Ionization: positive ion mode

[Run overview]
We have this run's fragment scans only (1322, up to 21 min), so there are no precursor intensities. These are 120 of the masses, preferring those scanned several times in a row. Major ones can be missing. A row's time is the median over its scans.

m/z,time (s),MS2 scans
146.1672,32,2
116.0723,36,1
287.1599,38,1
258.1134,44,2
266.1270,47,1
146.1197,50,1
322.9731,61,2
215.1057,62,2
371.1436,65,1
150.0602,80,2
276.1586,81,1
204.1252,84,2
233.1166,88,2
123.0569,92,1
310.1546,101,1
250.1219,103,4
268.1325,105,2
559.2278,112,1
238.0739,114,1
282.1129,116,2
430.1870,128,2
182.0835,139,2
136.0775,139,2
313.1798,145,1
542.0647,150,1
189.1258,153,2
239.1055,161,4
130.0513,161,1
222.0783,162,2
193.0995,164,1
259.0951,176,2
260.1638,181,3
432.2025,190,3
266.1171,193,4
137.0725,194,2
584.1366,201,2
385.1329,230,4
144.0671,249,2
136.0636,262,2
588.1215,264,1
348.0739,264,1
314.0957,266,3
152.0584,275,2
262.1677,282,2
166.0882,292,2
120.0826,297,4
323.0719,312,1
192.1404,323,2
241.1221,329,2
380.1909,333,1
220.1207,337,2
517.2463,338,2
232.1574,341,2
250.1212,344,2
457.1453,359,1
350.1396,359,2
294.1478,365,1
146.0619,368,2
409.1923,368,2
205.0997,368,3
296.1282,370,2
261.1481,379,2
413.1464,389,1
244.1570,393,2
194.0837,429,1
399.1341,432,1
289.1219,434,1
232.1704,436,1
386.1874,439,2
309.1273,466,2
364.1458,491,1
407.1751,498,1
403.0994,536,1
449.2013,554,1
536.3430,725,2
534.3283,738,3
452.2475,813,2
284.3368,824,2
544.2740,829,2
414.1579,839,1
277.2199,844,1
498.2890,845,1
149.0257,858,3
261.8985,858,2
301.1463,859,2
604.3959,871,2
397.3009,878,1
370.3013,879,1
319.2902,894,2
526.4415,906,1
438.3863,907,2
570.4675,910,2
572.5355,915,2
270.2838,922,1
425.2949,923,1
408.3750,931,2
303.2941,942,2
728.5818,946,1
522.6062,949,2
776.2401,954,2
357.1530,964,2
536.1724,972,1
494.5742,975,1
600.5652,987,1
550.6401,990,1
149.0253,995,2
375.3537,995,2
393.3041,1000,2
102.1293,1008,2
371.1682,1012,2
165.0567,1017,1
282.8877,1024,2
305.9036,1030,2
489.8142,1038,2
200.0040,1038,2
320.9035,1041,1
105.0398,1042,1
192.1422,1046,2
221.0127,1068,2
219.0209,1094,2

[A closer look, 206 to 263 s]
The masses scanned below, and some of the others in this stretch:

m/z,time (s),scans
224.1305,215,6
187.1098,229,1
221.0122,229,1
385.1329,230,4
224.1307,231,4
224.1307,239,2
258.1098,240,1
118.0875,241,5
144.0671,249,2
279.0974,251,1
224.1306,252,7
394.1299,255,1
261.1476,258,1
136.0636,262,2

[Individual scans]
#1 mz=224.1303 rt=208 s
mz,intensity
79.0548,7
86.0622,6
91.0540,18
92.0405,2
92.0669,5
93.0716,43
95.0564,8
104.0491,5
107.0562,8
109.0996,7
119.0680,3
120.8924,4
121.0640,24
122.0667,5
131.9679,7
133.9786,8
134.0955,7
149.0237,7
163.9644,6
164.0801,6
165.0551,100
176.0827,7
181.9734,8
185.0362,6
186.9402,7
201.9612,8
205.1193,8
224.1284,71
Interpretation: Ion formula C12H18NO3+; adduct and structure open. (p = 0.93).
Peak formulas, by exact mass: 79.0548 C6H7+ | 91.0540 C7H7+ | 93.0716 C7H9+ | 104.0491 C7H6N+ | 109.0996 C8H13+ | 121.0640 C8H9O+ | 134.0955 C9H12N+ (C3H6O3 lost) | 165.0551 C9H9O3+ (C3H9N lost) | 224.1284 precursor

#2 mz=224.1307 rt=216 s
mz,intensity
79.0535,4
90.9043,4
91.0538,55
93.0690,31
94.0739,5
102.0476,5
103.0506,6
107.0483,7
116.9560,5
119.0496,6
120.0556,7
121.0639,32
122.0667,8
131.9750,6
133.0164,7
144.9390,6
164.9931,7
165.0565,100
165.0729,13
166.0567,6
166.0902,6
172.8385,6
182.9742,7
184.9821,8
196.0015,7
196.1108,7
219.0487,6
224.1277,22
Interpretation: Ion formula C12H18NO3+; adduct and structure open. (p = 1.00).
Peak formulas, by exact mass: 79.0535 C6H7+ | 91.0538 C7H7+ | 93.0690 C7H9+ | 107.0483 C7H7O+ | 119.0496 C8H7O+ | 121.0639 C8H9O+ | 165.0565 C9H9O3+ (C3H9N lost) | 224.1277 precursor

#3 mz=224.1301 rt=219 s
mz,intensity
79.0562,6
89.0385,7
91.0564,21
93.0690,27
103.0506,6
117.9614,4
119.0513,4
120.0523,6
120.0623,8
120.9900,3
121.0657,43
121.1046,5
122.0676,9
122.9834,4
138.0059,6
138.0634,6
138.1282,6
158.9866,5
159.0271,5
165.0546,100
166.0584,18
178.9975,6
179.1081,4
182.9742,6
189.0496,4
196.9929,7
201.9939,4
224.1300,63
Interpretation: Ion formula C12H18NO3+; adduct and structure open. (p = 0.97).
Peak formulas, by exact mass: 79.0562 C6H7+ | 89.0385 C7H5+ | 93.0690 C7H9+ | 121.0657 C8H9O+ | 138.1282 C9H16N+ (C3H2O3 lost) | 165.0546 C9H9O3+ (C3H9N lost) | 179.1081 C11H15O2+ (CH3NO lost) | 224.1300 precursor

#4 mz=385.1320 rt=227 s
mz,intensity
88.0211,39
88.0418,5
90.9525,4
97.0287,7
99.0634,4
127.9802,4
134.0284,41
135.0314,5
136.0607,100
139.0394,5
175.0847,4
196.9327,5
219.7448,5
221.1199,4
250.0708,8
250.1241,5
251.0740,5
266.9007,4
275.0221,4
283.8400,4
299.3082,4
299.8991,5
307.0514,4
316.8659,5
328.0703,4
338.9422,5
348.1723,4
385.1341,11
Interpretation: [M+H]+ of C14H20N6O5S, probably S-adenosylhomocysteine, Nc1ncnc2c1ncn2C1OC(CSCCC(N)C(=O)O)C(O)C1O. (p = 0.84). Likely class: 5'-deoxyribonucleosides.
Candidates for C14H20N6O5S [M+H]+, with the chance of each: 0.84 S-adenosylhomocysteine, Nc1ncnc2c1ncn2C1OC(CSCCC(N)C(=O)O)C(O)C1O | 0.16 none of these
Peak formulas, by exact mass: 88.0211 C3H6NS+ | 97.0287 C5H5O2+ | 134.0284 C4H8NO2S+ from *SCCC(N)C(=O)O | 139.0394 C7H7O3+ | 307.0514 C12H11N4O4S+ | 328.0703 C11H14N5O5S+ (C3H7N lost)

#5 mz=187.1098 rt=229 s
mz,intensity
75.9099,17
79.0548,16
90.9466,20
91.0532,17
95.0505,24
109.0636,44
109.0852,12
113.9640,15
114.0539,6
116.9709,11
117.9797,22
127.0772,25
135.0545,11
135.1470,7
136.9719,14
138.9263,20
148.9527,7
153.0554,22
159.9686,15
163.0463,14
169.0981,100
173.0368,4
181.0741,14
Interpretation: Precursor loses H2O to 169.0981. Candidate ion formulas, none certain: C8H15N2O3+, score 0.88. The first would be C8H14N2O3 as [M+H]+. Under C8H15N2O3+: fragment formulas: 169.0981 C8H13N2O2+, 135.0545 C7H7N2O+, 127.0772 C7H11O2+, 114.0539 C5H8NO2+, 109.0636 C7H9O+, 95.0505 C6H7O+, 91.0532 C7H7+, 79.0548 C6H7+. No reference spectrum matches.

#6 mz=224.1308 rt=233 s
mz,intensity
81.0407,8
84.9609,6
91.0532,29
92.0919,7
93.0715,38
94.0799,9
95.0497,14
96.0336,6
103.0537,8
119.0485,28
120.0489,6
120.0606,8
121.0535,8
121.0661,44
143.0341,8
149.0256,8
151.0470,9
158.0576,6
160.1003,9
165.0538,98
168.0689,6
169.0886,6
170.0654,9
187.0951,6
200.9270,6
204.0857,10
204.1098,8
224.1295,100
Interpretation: Ion formula C12H18NO3+; adduct and structure open. (p = 1.00).
Peak formulas, by exact mass: 91.0532 C7H7+ | 93.0715 C7H9+ | 95.0497 C6H7O+ | 103.0537 C8H7+ | 119.0485 C8H7O+ | 121.0661 C8H9O+ | 165.0538 C9H9O3+ (C3H9N lost) | 224.1295 precursor

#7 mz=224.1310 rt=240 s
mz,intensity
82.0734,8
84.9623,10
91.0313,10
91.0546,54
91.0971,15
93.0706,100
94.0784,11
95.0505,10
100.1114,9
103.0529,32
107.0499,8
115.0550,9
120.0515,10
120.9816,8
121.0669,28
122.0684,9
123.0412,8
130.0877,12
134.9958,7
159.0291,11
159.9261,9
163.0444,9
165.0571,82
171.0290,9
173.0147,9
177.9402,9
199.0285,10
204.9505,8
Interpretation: Tentative composition C12H18NO3+. (p = 0.84).
Peak formulas, by exact mass: 91.0546 C7H7+ | 93.0706 C7H9+ | 95.0505 C6H7O+ | 100.1114 C6H14N+ | 103.0529 C8H7+ | 107.0499 C7H7O+ | 115.0550 C9H7+ | 130.0877 C6H12NO2+ (C6H6O lost)

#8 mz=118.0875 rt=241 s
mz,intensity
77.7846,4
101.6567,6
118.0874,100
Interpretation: Tentative composition C5H12NO2+. A better scan would help confirm this.

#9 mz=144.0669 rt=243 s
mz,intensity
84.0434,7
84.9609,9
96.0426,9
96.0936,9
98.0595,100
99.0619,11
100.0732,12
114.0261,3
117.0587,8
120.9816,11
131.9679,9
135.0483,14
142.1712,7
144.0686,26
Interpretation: Ion C6H10NO3+, likely [M+H]+ of C6H9NO3; structure open. (p = 0.89).
Peak formulas, by exact mass: 84.0434 C4H6NO+ (C2H4O2 lost) | 98.0595 C5H8NO+ (CH2O2 lost)

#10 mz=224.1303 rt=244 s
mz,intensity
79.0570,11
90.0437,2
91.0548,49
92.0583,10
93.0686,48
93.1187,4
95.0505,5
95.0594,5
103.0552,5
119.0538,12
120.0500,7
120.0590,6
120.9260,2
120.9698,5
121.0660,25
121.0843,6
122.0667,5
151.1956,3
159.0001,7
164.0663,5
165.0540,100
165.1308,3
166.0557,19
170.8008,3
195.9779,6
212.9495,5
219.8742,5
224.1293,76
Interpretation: Ion formula C12H18NO3+; adduct and structure open. (p = 1.00).
Peak formulas, by exact mass: 91.0548 C7H7+ | 93.0686 C7H9+ | 95.0505 C6H7O+ | 103.0552 C8H7+ | 121.0660 C8H9O+ | 121.0843 C5H13O3+ | 165.0540 C9H9O3+ (C3H9N lost) | 224.1293 precursor

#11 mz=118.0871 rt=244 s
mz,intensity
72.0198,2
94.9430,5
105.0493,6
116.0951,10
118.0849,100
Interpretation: Tentative composition C5H12NO2+.

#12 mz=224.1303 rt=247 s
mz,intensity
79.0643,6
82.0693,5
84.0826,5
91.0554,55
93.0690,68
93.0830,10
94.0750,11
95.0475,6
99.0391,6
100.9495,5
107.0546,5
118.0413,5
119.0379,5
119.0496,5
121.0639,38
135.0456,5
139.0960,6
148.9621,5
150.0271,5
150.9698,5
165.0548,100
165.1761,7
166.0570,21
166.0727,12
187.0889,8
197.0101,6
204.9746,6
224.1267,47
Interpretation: Ion formula C12H18NO3+; adduct and structure open. (p = 0.97).
Peak formulas, by exact mass: 84.0826 C5H10N+ | 91.0554 C7H7+ | 93.0690 C7H9+ | 95.0475 C6H7O+ | 119.0496 C8H7O+ | 121.0639 C8H9O+ | 135.0456 C8H7O2+ (C4H11NO lost) | 165.0548 C9H9O3+ (C3H9N lost) | 224.1267 precursor

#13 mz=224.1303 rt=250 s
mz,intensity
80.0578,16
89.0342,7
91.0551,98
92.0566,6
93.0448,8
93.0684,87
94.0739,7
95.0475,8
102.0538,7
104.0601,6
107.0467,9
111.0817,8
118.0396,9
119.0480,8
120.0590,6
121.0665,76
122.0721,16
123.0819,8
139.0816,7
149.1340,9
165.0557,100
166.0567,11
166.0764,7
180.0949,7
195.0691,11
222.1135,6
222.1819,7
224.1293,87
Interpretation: Ion formula C12H18NO3+; adduct and structure open. (p = 0.97).
Peak formulas, by exact mass: 91.0551 C7H7+ | 93.0684 C7H9+ | 95.0475 C6H7O+ | 102.0538 C4H8NO2+ | 111.0817 C7H11O+ | 119.0480 C8H7O+ | 121.0665 C8H9O+ | 123.0819 C8H11O+ | 149.1340 C11H17+ (CHNO3 lost) | 165.0557 C9H9O3+ (C3H9N lost) | 224.1293 precursor

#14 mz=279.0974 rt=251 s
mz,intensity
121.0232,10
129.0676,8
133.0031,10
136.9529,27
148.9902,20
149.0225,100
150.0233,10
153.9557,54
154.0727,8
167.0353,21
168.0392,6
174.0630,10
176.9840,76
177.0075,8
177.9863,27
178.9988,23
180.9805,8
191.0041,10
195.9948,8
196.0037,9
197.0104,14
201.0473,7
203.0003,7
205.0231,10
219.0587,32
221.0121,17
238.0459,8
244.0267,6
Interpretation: Reads as metal adduct ion. (p = 0.58)

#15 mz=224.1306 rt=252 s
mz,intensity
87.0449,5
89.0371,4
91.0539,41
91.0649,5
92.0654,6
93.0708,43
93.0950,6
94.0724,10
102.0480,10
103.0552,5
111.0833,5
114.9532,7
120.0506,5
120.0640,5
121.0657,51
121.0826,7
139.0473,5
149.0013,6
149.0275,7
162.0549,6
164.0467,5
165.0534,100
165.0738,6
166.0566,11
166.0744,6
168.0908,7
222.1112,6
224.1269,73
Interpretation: Ion formula C12H18NO3+; adduct and structure open. (p = 1.00).
Peak formulas, by exact mass: 87.0449 C4H7O2+ | 89.0371 C7H5+ | 91.0539 C7H7+ | 93.0708 C7H9+ | 103.0552 C8H7+ | 120.0640 C4H10NO3+ | 121.0657 C8H9O+ | 162.0549 C9H8NO2+ | 165.0534 C9H9O3+ (C3H9N lost) | 224.1269 precursor

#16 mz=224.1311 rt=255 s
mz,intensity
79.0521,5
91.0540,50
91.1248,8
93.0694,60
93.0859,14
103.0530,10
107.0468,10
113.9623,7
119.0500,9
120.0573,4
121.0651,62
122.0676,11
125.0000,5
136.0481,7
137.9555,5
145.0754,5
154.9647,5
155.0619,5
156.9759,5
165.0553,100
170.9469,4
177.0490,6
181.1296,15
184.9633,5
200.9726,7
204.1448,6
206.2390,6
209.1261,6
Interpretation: Ion formula C12H18NO3+; adduct and structure open. A better scan would help confirm this. (p = 0.95).
Peak formulas, by exact mass: 91.0540 C7H7+ | 93.0694 C7H9+ | 103.0530 C8H7+ | 119.0500 C8H7O+ | 121.0651 C8H9O+ | 165.0553 C9H9O3+ (C3H9N lost)

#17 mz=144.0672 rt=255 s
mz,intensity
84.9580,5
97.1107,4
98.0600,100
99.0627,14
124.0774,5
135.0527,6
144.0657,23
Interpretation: Ion C6H10NO3+, likely [M+H]+ of C6H9NO3; structure open. (p = 0.89).
Peak formulas, by exact mass: 98.0600 C5H8NO+ (CH2O2 lost) | 144.0657 precursor

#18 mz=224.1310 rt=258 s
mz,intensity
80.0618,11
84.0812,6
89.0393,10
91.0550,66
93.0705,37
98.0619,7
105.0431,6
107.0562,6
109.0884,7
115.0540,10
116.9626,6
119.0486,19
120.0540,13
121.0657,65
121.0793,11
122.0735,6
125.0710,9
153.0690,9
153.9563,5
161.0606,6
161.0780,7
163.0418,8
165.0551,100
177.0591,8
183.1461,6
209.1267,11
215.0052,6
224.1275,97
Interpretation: Tentative composition C12H18NO3+. (p = 0.83).
Peak formulas, by exact mass: 84.0812 C5H10N+ | 89.0393 C7H5+ | 91.0550 C7H7+ | 93.0705 C7H9+ | 98.0619 C5H8NO+ | 115.0540 C9H7+ | 119.0486 C8H7O+ | 121.0657 C8H9O+ | 153.0690 C12H9+ | 161.0606 C10H9O2+ | 165.0551 C9H9O3+ (C3H9N lost) | 224.1275 precursor

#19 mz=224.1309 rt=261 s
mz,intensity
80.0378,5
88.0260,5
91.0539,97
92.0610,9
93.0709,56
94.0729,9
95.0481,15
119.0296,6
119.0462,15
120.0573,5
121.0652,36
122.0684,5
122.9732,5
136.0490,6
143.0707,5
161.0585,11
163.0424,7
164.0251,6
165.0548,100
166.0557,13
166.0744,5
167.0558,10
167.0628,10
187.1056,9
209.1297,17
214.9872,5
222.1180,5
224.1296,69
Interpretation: Ion formula C12H18NO3+; adduct and structure open. (p = 0.97).
Peak formulas, by exact mass: 91.0539 C7H7+ | 93.0709 C7H9+ | 95.0481 C6H7O+ | 121.0652 C8H9O+ | 143.0707 C7H11O3+ (C5H7N lost) | 161.0585 C10H9O2+ | 165.0548 C9H9O3+ (C3H9N lost) | 224.1296 precursor

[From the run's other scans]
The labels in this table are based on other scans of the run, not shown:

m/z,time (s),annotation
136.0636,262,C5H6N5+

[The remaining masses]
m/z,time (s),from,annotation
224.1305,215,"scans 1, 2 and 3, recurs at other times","C12H18NO3+ (perhaps background, or a peak's tail)"
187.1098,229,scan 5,unassigned
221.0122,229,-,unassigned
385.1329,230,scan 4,"likely S-adenosylhomocysteine, C14H20N6O5S [M+H]+"
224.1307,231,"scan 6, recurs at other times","C12H18NO3+ (perhaps background, or a peak's tail)"
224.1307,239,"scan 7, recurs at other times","tentatively C12H18NO3+ (perhaps background, or a peak's tail)"
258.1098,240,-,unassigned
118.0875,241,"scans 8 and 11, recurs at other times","tentatively C5H12NO2+ (perhaps background, or a peak's tail)"
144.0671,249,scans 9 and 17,probably C6H9NO3 [M+H]+
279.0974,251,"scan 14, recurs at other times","probably a metal adduct ion (perhaps background, or a peak's tail)"
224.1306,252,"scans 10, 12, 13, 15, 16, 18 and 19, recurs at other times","C12H18NO3+ (perhaps background, or a peak's tail)"
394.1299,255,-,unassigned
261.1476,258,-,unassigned